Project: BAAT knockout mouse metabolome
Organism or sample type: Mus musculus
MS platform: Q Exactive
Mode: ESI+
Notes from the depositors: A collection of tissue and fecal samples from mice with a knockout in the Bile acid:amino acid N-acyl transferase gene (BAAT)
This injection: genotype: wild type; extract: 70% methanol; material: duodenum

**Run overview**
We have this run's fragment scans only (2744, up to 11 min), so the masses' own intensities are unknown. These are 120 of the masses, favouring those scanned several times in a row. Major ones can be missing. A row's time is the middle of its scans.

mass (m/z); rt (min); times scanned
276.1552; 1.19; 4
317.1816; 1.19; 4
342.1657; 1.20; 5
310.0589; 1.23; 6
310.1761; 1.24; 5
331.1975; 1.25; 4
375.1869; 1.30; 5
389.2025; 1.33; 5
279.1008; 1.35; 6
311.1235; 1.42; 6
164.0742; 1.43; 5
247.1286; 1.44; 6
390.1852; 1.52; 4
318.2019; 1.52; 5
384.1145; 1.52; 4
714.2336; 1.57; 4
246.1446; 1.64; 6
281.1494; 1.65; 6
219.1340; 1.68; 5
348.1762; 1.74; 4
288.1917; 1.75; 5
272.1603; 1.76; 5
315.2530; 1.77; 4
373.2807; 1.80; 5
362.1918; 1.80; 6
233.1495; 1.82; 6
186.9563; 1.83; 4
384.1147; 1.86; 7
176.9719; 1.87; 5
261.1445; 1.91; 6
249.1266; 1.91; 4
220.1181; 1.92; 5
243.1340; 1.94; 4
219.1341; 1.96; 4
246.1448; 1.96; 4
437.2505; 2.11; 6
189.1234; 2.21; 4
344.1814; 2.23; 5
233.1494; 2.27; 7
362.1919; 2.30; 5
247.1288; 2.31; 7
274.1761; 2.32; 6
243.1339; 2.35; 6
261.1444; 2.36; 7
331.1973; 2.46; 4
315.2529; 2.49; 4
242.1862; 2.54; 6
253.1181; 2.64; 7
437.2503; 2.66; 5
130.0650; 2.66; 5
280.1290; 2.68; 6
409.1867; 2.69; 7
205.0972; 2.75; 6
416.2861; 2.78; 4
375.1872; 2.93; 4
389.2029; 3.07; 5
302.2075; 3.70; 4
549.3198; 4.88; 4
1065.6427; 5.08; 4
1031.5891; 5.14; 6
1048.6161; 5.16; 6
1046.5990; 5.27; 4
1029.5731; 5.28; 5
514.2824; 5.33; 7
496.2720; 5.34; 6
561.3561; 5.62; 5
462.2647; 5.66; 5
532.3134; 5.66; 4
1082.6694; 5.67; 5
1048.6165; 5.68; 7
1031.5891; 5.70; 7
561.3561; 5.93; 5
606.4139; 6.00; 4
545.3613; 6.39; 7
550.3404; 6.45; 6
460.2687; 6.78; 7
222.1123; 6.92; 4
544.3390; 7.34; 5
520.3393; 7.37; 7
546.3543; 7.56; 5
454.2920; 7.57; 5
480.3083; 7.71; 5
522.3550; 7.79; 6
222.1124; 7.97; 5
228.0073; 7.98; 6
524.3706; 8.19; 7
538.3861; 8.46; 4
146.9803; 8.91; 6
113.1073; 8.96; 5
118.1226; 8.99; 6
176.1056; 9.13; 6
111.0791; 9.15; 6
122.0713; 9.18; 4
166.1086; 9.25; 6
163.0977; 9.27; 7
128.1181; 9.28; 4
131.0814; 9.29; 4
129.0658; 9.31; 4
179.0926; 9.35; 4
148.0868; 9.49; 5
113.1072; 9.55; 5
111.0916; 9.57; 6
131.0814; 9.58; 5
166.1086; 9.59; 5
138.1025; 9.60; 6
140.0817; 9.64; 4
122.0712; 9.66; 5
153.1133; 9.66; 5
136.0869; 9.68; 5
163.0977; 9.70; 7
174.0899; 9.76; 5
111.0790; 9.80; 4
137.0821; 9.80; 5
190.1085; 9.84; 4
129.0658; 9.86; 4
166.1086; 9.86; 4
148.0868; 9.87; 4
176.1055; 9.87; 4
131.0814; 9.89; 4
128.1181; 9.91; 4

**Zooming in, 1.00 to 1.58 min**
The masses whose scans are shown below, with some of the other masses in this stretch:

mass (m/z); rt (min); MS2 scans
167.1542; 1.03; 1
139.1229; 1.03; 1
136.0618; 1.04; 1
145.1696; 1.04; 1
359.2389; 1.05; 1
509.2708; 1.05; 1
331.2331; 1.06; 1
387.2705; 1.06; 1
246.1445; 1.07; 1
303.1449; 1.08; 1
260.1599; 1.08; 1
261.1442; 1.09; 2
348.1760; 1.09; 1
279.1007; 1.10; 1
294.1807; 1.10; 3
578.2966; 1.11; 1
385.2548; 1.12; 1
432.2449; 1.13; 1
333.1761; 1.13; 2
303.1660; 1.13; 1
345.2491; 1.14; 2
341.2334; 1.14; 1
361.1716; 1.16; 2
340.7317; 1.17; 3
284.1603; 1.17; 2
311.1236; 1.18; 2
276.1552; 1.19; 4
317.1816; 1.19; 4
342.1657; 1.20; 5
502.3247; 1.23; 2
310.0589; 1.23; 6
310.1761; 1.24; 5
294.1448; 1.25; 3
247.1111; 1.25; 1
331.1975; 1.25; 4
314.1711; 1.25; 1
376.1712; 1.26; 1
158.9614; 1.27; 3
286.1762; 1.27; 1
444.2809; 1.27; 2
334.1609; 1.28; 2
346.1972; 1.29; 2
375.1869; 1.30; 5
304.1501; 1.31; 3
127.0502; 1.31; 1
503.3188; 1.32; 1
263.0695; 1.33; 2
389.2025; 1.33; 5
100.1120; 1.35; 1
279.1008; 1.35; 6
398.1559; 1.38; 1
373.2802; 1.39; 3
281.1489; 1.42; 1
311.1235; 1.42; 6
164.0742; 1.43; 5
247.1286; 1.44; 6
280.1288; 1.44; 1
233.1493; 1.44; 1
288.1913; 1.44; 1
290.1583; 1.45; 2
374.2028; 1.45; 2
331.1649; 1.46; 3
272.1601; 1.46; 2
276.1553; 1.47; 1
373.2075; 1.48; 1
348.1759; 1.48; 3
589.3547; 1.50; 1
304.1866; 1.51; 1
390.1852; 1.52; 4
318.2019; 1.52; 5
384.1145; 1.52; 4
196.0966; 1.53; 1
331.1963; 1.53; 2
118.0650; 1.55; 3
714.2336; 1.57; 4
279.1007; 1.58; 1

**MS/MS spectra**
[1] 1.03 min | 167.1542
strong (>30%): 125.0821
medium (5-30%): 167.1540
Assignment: Tentative composition C10H19N2+. This scan alone may not settle the call. Some main peaks are unassigned, so the spectrum may be mixed.

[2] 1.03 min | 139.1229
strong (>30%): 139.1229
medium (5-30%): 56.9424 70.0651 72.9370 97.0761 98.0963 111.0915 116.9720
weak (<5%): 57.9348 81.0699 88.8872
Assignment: Tentative composition C8H15N2+.

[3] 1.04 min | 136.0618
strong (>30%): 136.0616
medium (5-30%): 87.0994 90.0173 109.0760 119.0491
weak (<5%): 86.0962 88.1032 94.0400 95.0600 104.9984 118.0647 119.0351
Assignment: Tentative composition C5H6N5+.

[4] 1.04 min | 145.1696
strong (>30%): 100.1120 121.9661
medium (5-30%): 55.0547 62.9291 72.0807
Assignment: C8H21N2+; most likely C8H20N2 as [M+H]+. No structure assigned. Some main peaks are unassigned, so the spectrum may be mixed.

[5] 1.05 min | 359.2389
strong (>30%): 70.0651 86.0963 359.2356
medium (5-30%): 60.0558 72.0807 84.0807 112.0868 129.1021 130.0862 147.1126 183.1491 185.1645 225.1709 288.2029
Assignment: Small ions: 147.1126 C6H15N2O2+, 130.0862 C6H12NO2+, 129.1021 C6H13N2O+, 112.0868 C5H10N3+, 86.0963 C5H12N+, 84.0807 C5H10N+, 72.0807 C4H10N+, 70.0651 C4H8N+. Possible markers: 86.0963 (leucine or isoleucine immonium), 84.0807 (lysine or pipecolate immonium), 70.0651 (proline immonium). Ranked ion formulas (unconfirmed): C15H31N6O4+, score 0.38.

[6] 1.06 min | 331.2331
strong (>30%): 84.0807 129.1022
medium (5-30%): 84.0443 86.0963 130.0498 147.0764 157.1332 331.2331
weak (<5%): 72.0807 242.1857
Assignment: Tentatively Lys-Ala-Leu, CC(C)CC(NC(=O)C(C)NC(=O)C(N)CCCCN)C(=O)O or a related isomer (C15H30N4O4, [M+H]+). Likely class: Polypeptides.
Peaks: 72.0807 C4H10N+; 84.0443 C4H6NO+; 84.0807 C5H10N+; 86.0963 C5H12N+; 129.1022 C6H13N2O+; 130.0498 C5H8NO3+; 147.0764 C5H11N2O3+; 157.1332 C8H17N2O+; 242.1857 C12H24N3O2+ (C3H7NO2 lost); 331.2331 C15H31N4O4+ (precursor)

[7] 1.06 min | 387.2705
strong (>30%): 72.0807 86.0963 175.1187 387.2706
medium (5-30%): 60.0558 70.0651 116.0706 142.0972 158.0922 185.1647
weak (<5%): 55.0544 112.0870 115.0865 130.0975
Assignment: Tentatively VIR, CCC(C)C(NC(=O)C(N)C(C)C)C(=O)NC(CCCN=C(N)N)C(=O)O or a related isomer (C17H34N6O4, [M+H]+). Likely class: Polypeptides.
Peaks: 55.0544 C4H7+; 70.0651 C4H8N+; 72.0807 C4H10N+; 86.0963 C5H12N+; 112.0870 C5H10N3+; 115.0865 C5H11N2O+; 116.0706 C5H10NO2+; 130.0975 C5H12N3O+; 142.0972 C6H12N3O+; 158.0922 C6H12N3O2+; 175.1187 C6H15N4O2+; 185.1647 C10H21N2O+; 387.2706 C17H35N6O4+ (precursor)
Structure candidates for C17H34N6O4 [M+H]+, most likely first: VIR, CCC(C)C(NC(=O)C(N)C(C)C)C(=O)NC(CCCN=C(N)N)C(=O)O (18%); valylleucylarginine, CC(C)CC(NC(=O)C(N)C(C)C)C(=O)NC(CCCN=C(N)N)C(=O)O (10%); other (72%)

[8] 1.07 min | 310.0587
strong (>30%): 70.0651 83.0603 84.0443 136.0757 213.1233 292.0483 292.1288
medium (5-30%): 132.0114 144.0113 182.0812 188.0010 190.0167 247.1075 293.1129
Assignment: Tentative composition C10H16NO8S+.
Peaks: 70.0651 C4H8N+; 84.0443 C4H6NO+; 132.0114 C4H6NO2S+; 136.0757 C8H10NO+; 144.0113 C5H6NO2S+; 182.0812 C9H12NO3+; 188.0010 C6H6NO4S+; 190.0167 C6H8NO4S+; 292.0483 C10H14NO7S+ (H2O lost)

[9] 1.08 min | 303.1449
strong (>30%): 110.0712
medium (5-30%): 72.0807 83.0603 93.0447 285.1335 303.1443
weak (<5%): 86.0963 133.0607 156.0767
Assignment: Tentatively Histidinyl-Phenylalanine, NC(Cc1cnc[nH]1)C(=O)NC(Cc1ccccc1)C(=O)O or a related isomer (C15H18N4O3, [M+H]+). Likely class: Carboxylic acids and derivatives.
Peaks: 72.0807 C4H10N+; 83.0603 C4H7N2+; 86.0963 C5H12N+; 93.0447 C5H5N2+; 110.0712 C5H8N3+; 133.0607 C4H9N2O3+; 156.0767 C6H10N3O2+; 285.1335 C15H17N4O2+ (H2O lost); 303.1443 C15H19N4O3+ (precursor)
Structure candidates for C15H18N4O3 [M+H]+, most likely first: Histidinyl-Phenylalanine, NC(Cc1cnc[nH]1)C(=O)NC(Cc1ccccc1)C(=O)O (34%); Phe-his, NC(Cc1ccccc1)C(=O)NC(Cc1cnc[nH]1)C(=O)O (5%); other (61%)

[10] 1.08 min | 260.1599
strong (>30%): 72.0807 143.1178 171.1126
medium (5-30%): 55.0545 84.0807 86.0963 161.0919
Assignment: Likely Val-Ala-Ala, CC(NC(=O)C(C)NC(=O)C(N)C(C)C)C(=O)O or a close isomer (C11H21N3O4, [M+H]+). Likely class: Polypeptides.
Peaks: 55.0545 C4H7+; 72.0807 C4H10N+; 84.0807 C5H10N+; 86.0963 C5H12N+; 143.1178 C7H15N2O+; 161.0919 C6H13N2O3+ (C5H9NO lost); 171.1126 C8H15N2O2+ (C3H7NO2 lost)

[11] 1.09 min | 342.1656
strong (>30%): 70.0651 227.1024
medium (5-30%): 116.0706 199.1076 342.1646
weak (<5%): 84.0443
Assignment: Likely Pro-Glu-Pro, O=C(O)CCC(NC(=O)C1CCCN1)C(=O)N1CCCC1C(=O)O or a close isomer (C15H23N3O6, [M+H]+). Likely class: Polypeptides.
Peaks: 70.0651 C4H8N+; 84.0443 C4H6NO+; 116.0706 C5H10NO2+; 199.1076 C9H15N2O3+; 227.1024 C10H15N2O4+; 342.1646 C15H24N3O6+ (precursor)

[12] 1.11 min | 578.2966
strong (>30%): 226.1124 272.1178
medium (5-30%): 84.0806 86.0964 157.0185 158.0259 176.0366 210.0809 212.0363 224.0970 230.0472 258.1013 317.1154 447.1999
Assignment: Small ions: 86.0964 C5H12N+, 84.0806 C5H10N+. Possible markers: 86.0964 (leucine or isoleucine immonium).

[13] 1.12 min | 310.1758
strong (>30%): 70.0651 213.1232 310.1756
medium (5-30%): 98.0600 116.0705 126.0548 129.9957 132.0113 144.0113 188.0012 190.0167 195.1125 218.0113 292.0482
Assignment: Likely Pro-Pro-Pro, O=C(O)C1CCCN1C(=O)C1CCCN1C(=O)C1CCCN1 or a close isomer (C15H23N3O4, [M+H]+). Likely class: Polypeptides.
Peaks: 70.0651 C4H8N+; 98.0600 C5H8NO+; 116.0705 C5H10NO2+; 126.0548 C6H8NO2+; 195.1125 C10H15N2O2+; 213.1232 C10H17N2O3+ (C5H7NO lost); 310.1756 C15H24N3O4+ (precursor)

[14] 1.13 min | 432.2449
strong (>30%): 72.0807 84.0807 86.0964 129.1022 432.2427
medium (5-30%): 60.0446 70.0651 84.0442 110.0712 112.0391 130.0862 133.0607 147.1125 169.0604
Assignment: Tentative composition C18H34N5O7+.
Peaks: 60.0446 C2H6NO+; 70.0651 C4H8N+; 72.0807 C4H10N+; 84.0442 C4H6NO+; 84.0807 C5H10N+; 86.0964 C5H12N+; 110.0712 C5H8N3+; 112.0391 C5H6NO2+; 129.1022 C6H13N2O+; 130.0862 C6H12NO2+; 133.0607 C4H9N2O3+; 147.1125 C6H15N2O2+; 169.0604 C7H9N2O3+; 432.2427 C18H34N5O7+ (precursor)

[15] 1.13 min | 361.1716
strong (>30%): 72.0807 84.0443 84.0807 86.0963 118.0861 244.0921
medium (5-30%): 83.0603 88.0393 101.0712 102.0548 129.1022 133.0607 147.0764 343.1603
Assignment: Tentatively Asp-Gln-Val, CC(C)C(NC(=O)C(CCC(N)=O)NC(=O)C(N)CC(=O)O)C(=O)O or a related isomer (C14H24N4O7, [M+H]+).
Peaks: 72.0807 C4H10N+; 83.0603 C4H7N2+; 84.0443 C4H6NO+; 84.0807 C5H10N+; 86.0963 C5H12N+; 88.0393 C3H6NO2+; 101.0712 C4H9N2O+; 102.0548 C4H8NO2+; 118.0861 C5H12NO2+; 129.1022 C6H13N2O+; 133.0607 C4H9N2O3+; 147.0764 C5H11N2O3+; 244.0921 C9H14N3O5+; 343.1603 C14H23N4O6+ (H2O lost)

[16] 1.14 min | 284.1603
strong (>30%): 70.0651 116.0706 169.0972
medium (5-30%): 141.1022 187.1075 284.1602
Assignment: Likely Pro-Ala-Pro, CC(NC(=O)C1CCCN1)C(=O)N1CCCC1C(=O)O or a close isomer (C13H21N3O4, [M+H]+).
Peaks: 70.0651 C4H8N+; 116.0706 C5H10NO2+; 141.1022 C7H13N2O+; 169.0972 C8H13N2O2+; 187.1075 C8H15N2O3+ (C5H7NO lost); 284.1602 C13H22N3O4+ (precursor)

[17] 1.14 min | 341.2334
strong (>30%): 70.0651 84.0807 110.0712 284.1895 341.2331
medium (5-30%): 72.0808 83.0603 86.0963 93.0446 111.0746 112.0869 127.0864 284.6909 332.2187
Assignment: Small ions: 127.0864 C6H11N2O+, 112.0869 C5H10N3+, 110.0712 C5H8N3+, 93.0446 C5H5N2+, 86.0963 C5H12N+, 84.0807 C5H10N+, 83.0603 C4H7N2+, 72.0808 C4H10N+, 70.0651 C4H8N+. Possible markers: 110.0712 (histidine immonium), 84.0807 (lysine or pipecolate immonium), 70.0651 (proline immonium).

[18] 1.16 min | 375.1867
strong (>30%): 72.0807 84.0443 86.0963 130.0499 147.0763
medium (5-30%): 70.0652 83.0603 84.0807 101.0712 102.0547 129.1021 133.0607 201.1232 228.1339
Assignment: Tentatively Leu-Asp-Gln, CC(C)CC(N)C(=O)NC(CC(=O)O)C(=O)NC(CCC(N)=O)C(=O)O or a related isomer (C15H26N4O7, [M+H]+). Likely class: Polypeptides.
Peaks: 70.0652 C4H8N+; 72.0807 C4H10N+; 83.0603 C4H7N2+; 84.0443 C4H6NO+; 84.0807 C5H10N+; 86.0963 C5H12N+; 101.0712 C4H9N2O+; 102.0547 C4H8NO2+; 129.1021 C6H13N2O+; 130.0499 C5H8NO3+; 133.0607 C4H9N2O3+; 147.0763 C5H11N2O3+; 201.1232 C9H17N2O3+; 228.1339 C10H18N3O3+
Structure candidates for C15H26N4O7 [M+H]+, most likely first: Leu-Asp-Gln, CC(C)CC(N)C(=O)NC(CC(=O)O)C(=O)NC(CCC(N)=O)C(=O)O (16%); other (84%)

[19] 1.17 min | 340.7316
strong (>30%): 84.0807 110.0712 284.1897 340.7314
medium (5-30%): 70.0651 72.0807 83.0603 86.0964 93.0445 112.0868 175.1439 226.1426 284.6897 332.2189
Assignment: Small ions: 112.0868 C5H10N3+, 110.0712 C5H8N3+, 93.0445 C5H5N2+, 86.0964 C5H12N+, 84.0807 C5H10N+, 83.0603 C4H7N2+, 72.0807 C4H10N+, 70.0651 C4H8N+. Possible markers: 110.0712 (histidine immonium), 84.0807 (lysine or pipecolate immonium), 70.0651 (proline immonium).

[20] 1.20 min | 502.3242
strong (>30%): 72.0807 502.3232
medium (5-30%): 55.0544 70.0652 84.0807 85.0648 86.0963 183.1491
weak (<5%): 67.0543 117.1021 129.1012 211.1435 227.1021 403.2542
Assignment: Small ions: 117.1021 C5H13N2O+, 86.0963 C5H12N+, 85.0648 C5H9O+, 84.0807 C5H10N+, 72.0807 C4H10N+, 70.0652 C4H8N+, 67.0543 C5H7+, 55.0544 C4H7+. Possible markers: 84.0807 (lysine or pipecolate immonium).

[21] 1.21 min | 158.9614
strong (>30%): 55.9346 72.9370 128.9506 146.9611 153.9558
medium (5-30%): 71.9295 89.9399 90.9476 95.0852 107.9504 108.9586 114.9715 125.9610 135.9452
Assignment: Likely salt cluster ion.

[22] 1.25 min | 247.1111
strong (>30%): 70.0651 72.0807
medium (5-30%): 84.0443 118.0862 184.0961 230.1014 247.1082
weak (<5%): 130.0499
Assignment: Likely Prolyl-Methionine, CSCCC(NC(=O)C1CCCN1)C(=O)O or a close isomer (C10H18N2O3S, [M+H]+). Likely class: Carboxylic acids and derivatives.
Peaks: 70.0651 C4H8N+; 72.0807 C4H10N+; 84.0443 C4H6NO+; 118.0862 C5H12NO2+; 130.0499 C5H8NO3+; 184.0961 C9H14NO3+ (CH5NS lost); 247.1082 C10H19N2O3S+ (precursor)

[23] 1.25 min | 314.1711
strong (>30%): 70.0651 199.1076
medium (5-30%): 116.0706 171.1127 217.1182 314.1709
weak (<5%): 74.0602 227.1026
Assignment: Likely Thr-Pro-Pro, CC(O)C(N)C(=O)N1CCCC1C(=O)N1CCCC1C(=O)O or a close isomer (C14H23N3O5, [M+H]+). Likely class: Polypeptides.
Peaks: 70.0651 C4H8N+; 74.0602 C3H8NO+; 116.0706 C5H10NO2+; 171.1127 C8H15N2O2+; 199.1076 C9H15N2O3+; 217.1182 C9H17N2O4+ (C5H7NO lost); 227.1026 C10H15N2O4+ (C4H9NO lost); 314.1709 C14H24N3O5+ (precursor)

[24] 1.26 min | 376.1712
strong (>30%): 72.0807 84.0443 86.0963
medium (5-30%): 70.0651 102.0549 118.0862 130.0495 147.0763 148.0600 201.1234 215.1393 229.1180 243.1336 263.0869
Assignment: Tentatively Ile-Glu-Asp, CCC(C)C(N)C(=O)NC(CCC(=O)O)C(=O)NC(CC(=O)O)C(=O)O or a related isomer (C15H25N3O8, [M+H]+). Likely class: Polypeptides.
Peaks: 70.0651 C4H8N+; 72.0807 C4H10N+; 84.0443 C4H6NO+; 86.0963 C5H12N+; 102.0549 C4H8NO2+; 118.0862 C5H12NO2+; 130.0495 C5H8NO3+; 147.0763 C5H11N2O3+; 148.0600 C5H10NO4+; 201.1234 C9H17N2O3+; 215.1393 C10H19N2O3+; 229.1180 C10H17N2O4+; 243.1336 C11H19N2O4+; 263.0869 C9H15N2O7+
Structure candidates for C15H25N3O8 [M+H]+, most likely first: Ile-Glu-Asp, CCC(C)C(N)C(=O)NC(CCC(=O)O)C(=O)NC(CC(=O)O)C(=O)O (33%); Leu-Glu-Asp, CC(C)CC(N)C(=O)NC(CCC(=O)O)C(=O)NC(CC(=O)O)C(=O)O (5%); other (62%)

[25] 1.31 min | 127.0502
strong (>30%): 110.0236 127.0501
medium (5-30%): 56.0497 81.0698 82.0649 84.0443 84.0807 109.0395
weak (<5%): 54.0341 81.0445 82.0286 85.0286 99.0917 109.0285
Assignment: [M+H]+ of C5H6N2O2, probably Thymine, Cc1cnc(O)nc1O. Likely class: Diazines.
Peaks: 54.0341 C3H4N+ (C2H3NO2 lost); 56.0497 C3H6N+ (C2HNO2 lost); 81.0445 C4H5N2+ (CH2O2 lost); 82.0286 C4H4NO+ (CH3NO lost); 84.0443 C4H6NO+ (HNCO lost); 85.0286 C4H5O2+ (CH2N2 lost); 109.0395 C5H5N2O+ (H2O lost); 110.0236 C5H4NO2+ (NH3 lost); 127.0501 C5H7N2O2+ (precursor)
Structure candidates for C5H6N2O2 [M+H]+, most likely first: Thymine, Cc1cnc(O)nc1O (87%); other (13%)

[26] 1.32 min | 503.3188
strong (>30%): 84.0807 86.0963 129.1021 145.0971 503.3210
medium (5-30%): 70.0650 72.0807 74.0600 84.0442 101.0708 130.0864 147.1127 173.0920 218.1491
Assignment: C22H43N6O7+; most likely C22H42N6O7 as [M+H]+. No structure assigned. Likely class: Carboxylic acids and derivatives.
Peaks: 70.0650 C4H8N+; 72.0807 C4H10N+; 74.0600 C3H8NO+; 84.0442 C4H6NO+; 84.0807 C5H10N+; 86.0963 C5H12N+; 101.0708 C4H9N2O+; 129.1021 C6H13N2O+; 130.0864 C6H12NO2+; 145.0971 C6H13N2O2+; 147.1127 C6H15N2O2+; 173.0920 C7H13N2O3+; 218.1491 C9H20N3O3+; 503.3210 C22H43N6O7+ (precursor)

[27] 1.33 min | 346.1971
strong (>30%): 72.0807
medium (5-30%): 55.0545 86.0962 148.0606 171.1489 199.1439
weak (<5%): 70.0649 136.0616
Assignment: Tentatively Val-Val-Glu, CC(C)C(N)C(=O)NC(C(=O)NC(CCC(=O)O)C(=O)O)C(C)C or a related isomer (C15H27N3O6, [M+H]+). Likely class: Polypeptides.
Peaks: 55.0545 C4H7+; 70.0649 C4H8N+; 72.0807 C4H10N+; 86.0962 C5H12N+; 148.0606 C5H10NO4+; 171.1489 C9H19N2O+; 199.1439 C10H19N2O2+

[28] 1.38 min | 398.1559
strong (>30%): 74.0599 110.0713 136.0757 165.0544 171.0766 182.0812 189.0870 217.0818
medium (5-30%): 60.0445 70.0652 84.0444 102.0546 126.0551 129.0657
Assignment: Tentatively Thr-Asp-Tyr, CC(O)C(N)C(=O)NC(CC(=O)O)C(=O)NC(Cc1ccc(O)cc1)C(=O)O or a related isomer (C17H23N3O8, [M+H]+). Likely class: Polypeptides.
Peaks: 60.0445 C2H6NO+; 70.0652 C4H8N+; 74.0599 C3H8NO+; 84.0444 C4H6NO+; 102.0546 C4H8NO2+; 110.0713 C5H8N3+; 126.0551 C6H8NO2+; 129.0657 C5H9N2O2+; 136.0757 C8H10NO+; 165.0544 C9H9O3+; 171.0766 C7H11N2O3+; 182.0812 C9H12NO3+; 189.0870 C7H13N2O4+; 217.0818 C8H13N2O5+

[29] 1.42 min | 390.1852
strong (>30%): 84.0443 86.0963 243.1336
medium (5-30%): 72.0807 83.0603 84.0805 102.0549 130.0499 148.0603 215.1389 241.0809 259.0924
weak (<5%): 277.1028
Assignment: Tentatively Leu-Glu-Glu, CC(C)CC(N)C(=O)NC(CCC(=O)O)C(=O)NC(CCC(=O)O)C(=O)O or a related isomer (C16H27N3O8, [M+H]+). Likely class: Polypeptides.
Peaks: 72.0807 C4H10N+; 83.0603 C4H7N2+; 84.0443 C4H6NO+; 84.0805 C5H10N+; 86.0963 C5H12N+; 102.0549 C4H8NO2+; 130.0499 C5H8NO3+; 148.0603 C5H10NO4+; 215.1389 C10H19N2O3+; 241.0809 C10H13N2O5+; 243.1336 C11H19N2O4+; 259.0924 C10H15N2O6+; 277.1028 C10H17N2O7+
Structure candidates for C16H27N3O8 [M+H]+, most likely first: Leu-Glu-Glu, CC(C)CC(N)C(=O)NC(CCC(=O)O)C(=O)NC(CCC(=O)O)C(=O)O (40%); Ile-Glu-Glu, CCC(C)C(N)C(=O)NC(CCC(=O)O)C(=O)NC(CCC(=O)O)C(=O)O (6%); other (54%)

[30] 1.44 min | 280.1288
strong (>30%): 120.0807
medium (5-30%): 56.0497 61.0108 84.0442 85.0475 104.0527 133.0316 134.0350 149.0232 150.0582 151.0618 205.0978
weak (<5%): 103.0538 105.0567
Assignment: Tentatively Phe-Gly-Gly, NC(Cc1ccccc1)C(=O)NCC(=O)NCC(=O)O or a related isomer (C13H17N3O4, [M+H]+). This scan alone may not settle the call.
Peaks: 56.0497 C3H6N+; 84.0442 C4H6NO+; 103.0538 C8H7+; 120.0807 C8H10N+; 149.0232 C8H5O3+; 205.0978 C11H13N2O2+ (C2H5NO2 lost)

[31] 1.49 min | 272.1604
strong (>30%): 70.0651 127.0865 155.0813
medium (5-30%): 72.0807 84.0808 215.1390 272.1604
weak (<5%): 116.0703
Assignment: Tentatively Gly-Pro-Val, CC(C)C(NC(=O)C1CCCN1C(=O)CN)C(=O)O or a related isomer (C12H21N3O4, [M+H]+). Likely class: Polypeptides.
Peaks: 70.0651 C4H8N+; 72.0807 C4H10N+; 84.0808 C5H10N+; 116.0703 C5H10NO2+; 127.0865 C6H11N2O+; 155.0813 C7H11N2O2+; 215.1390 C10H19N2O3+ (C2H3NO lost); 272.1604 C12H22N3O4+ (precursor)

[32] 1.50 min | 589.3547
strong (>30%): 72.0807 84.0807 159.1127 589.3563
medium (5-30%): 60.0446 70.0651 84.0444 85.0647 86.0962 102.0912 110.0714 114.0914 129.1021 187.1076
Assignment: Tentative composition C26H49N6O9+. This ion alone may not settle the call.
Peaks: 60.0446 C2H6NO+; 70.0651 C4H8N+; 72.0807 C4H10N+; 84.0444 C4H6NO+; 84.0807 C5H10N+; 85.0647 C5H9O+; 86.0962 C5H12N+; 102.0912 C5H12NO+; 110.0714 C5H8N3+; 114.0914 C6H12NO+; 129.1021 C6H13N2O+; 159.1127 C7H15N2O2+; 187.1076 C8H15N2O3+; 589.3563 C26H49N6O9+ (precursor)

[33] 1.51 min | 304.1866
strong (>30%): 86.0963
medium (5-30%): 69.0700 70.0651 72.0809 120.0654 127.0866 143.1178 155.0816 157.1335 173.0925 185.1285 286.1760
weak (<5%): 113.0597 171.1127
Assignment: C13H26N3O5+; most likely C13H25N3O5 as [M+H]+. No structure assigned. Likely class: Polypeptides.
Peaks: 69.0700 C5H9+; 70.0651 C4H8N+; 72.0809 C4H10N+; 86.0963 C5H12N+; 113.0597 C6H9O2+; 120.0654 C4H10NO3+; 127.0866 C6H11N2O+; 143.1178 C7H15N2O+; 155.0816 C7H11N2O2+; 157.1335 C8H17N2O+; 171.1127 C8H15N2O2+; 173.0925 C7H13N2O3+; 185.1285 C9H17N2O2+; 286.1760 C13H24N3O4+ (H2O lost)
Structure candidates for C13H25N3O5 [M+H]+, most likely first: Ile-Ala-Thr, CCC(C)C(N)C(=O)NC(C)C(=O)NC(C(=O)O)C(C)O (23%); Ile-Thr-Ala, CCC(C)C(N)C(=O)NC(C(=O)NC(C)C(=O)O)C(C)O (4%); other (73%)

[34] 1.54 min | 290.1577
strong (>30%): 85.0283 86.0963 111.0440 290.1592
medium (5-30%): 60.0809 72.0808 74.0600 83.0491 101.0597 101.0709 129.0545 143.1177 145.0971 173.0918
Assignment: Small ions: 145.0971 C6H13N2O2+, 143.1177 C7H15N2O+, 129.0545 C6H9O3+, 101.0709 C4H9N2O+, 86.0963 C5H12N+, 85.0283 C4H5O2+, 83.0491 C5H7O+, 74.0600 C3H8NO+, 72.0808 C4H10N+, 60.0809 C3H10N+. Possible markers: 86.0963 (leucine or isoleucine immonium), 85.0283 (the acylcarnitine marker).

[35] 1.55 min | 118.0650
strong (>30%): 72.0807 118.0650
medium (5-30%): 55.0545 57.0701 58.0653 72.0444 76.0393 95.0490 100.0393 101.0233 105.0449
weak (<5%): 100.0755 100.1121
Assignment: Tentative composition C8H8N+.

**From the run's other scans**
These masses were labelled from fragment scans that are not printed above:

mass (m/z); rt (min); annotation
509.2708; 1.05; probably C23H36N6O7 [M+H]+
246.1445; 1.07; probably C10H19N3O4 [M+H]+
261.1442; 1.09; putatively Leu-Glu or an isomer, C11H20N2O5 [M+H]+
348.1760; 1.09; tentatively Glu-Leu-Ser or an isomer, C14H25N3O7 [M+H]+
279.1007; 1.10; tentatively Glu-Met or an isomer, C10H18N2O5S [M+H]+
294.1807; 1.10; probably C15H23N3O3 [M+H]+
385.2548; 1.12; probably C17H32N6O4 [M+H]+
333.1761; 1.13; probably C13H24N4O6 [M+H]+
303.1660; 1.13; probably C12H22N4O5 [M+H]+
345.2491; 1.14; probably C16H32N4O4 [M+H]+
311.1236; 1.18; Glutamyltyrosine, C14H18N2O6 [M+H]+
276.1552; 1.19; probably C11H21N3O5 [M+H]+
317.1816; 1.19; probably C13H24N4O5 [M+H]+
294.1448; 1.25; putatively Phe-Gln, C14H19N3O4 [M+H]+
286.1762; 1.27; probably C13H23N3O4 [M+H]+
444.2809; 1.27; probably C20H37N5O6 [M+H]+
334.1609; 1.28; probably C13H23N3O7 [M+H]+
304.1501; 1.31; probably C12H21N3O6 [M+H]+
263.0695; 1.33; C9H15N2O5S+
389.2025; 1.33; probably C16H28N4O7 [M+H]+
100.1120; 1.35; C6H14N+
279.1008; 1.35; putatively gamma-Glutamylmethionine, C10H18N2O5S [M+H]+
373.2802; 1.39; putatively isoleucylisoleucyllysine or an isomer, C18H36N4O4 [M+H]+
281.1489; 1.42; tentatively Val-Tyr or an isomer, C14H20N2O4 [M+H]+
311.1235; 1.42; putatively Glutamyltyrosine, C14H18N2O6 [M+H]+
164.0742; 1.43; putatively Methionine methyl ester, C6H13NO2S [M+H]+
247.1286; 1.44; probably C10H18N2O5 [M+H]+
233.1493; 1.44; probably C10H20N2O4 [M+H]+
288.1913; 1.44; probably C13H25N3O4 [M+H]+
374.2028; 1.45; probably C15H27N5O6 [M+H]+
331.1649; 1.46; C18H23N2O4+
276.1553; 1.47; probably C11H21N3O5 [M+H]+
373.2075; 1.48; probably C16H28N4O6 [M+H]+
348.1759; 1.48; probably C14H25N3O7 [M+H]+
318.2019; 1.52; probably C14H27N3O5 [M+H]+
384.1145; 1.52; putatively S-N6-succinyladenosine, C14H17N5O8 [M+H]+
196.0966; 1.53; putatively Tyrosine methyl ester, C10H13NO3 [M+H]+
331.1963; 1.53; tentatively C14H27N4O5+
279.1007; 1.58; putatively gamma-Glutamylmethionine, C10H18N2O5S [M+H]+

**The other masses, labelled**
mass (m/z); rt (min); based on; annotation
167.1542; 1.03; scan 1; tentatively C10H19N2+ (the spectrum may be mixed)
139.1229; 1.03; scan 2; tentatively C8H15N2+
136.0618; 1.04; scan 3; tentatively C5H6N5+
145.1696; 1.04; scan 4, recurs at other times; probably C8H20N2 [M+H]+ (the spectrum may be mixed) (perhaps background, or a peak's tail)
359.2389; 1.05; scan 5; unknown
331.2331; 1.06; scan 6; tentatively Lys-Ala-Leu or an isomer, C15H30N4O4 [M+H]+
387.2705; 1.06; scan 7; tentatively VIR or an isomer, C17H34N6O4 [M+H]+
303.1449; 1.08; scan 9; tentatively Histidinyl-Phenylalanine or an isomer, C15H18N4O3 [M+H]+
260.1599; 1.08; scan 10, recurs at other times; likely Val-Ala-Ala or an isomer, C11H21N3O4 [M+H]+ (perhaps background, or a peak's tail)
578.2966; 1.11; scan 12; unknown
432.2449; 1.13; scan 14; tentatively C18H34N5O7+
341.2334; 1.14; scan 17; unknown
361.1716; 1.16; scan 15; tentatively Asp-Gln-Val or an isomer, C14H24N4O7 [M+H]+
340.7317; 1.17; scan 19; unknown
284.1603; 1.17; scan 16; likely Pro-Ala-Pro or an isomer, C13H21N3O4 [M+H]+
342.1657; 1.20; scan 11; likely Pro-Glu-Pro or an isomer, C15H23N3O6 [M+H]+
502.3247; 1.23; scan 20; unknown
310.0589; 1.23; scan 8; tentatively C10H16NO8S+
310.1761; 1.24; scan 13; likely Pro-Pro-Pro or an isomer, C15H23N3O4 [M+H]+
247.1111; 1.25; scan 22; likely Prolyl-Methionine or an isomer, C10H18N2O3S [M+H]+
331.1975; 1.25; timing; probably [M+NH4]+ of the molecule that gives 314.1711 (likely Thr-Pro-Pro or an isomer)
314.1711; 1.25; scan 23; likely Thr-Pro-Pro or an isomer, C14H23N3O5 [M+H]+
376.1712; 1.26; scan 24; tentatively Ile-Glu-Asp or an isomer, C15H25N3O8 [M+H]+
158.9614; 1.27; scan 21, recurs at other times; probably a salt cluster ion (perhaps background, or a peak's tail)
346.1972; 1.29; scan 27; tentatively Val-Val-Glu or an isomer, C15H27N3O6 [M+H]+
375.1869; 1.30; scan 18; tentatively Leu-Asp-Gln or an isomer, C15H26N4O7 [M+H]+
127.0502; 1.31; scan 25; likely Thymine, C5H6N2O2 [M+H]+
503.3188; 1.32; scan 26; probably C22H42N6O7 [M+H]+
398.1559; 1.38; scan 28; tentatively Thr-Asp-Tyr or an isomer, C17H23N3O8 [M+H]+
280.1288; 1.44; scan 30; tentatively Phe-Gly-Gly or an isomer, C13H17N3O4 [M+H]+
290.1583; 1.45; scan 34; unknown
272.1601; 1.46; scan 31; tentatively Gly-Pro-Val or an isomer, C12H21N3O4 [M+H]+
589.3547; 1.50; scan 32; tentatively C26H49N6O9+
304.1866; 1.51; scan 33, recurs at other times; probably C13H25N3O5 [M+H]+ (perhaps background, or a peak's tail)
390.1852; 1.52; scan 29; tentatively Leu-Glu-Glu or an isomer, C16H27N3O8 [M+H]+
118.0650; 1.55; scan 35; tentatively C8H8N+
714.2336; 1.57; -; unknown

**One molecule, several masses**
- At 1.25 min, 2 masses probably come from one molecule, likely Thr-Pro-Pro or an isomer (C14H23N3O5): 314.1711 [M+H]+ and 331.1975 [M+NH4]+.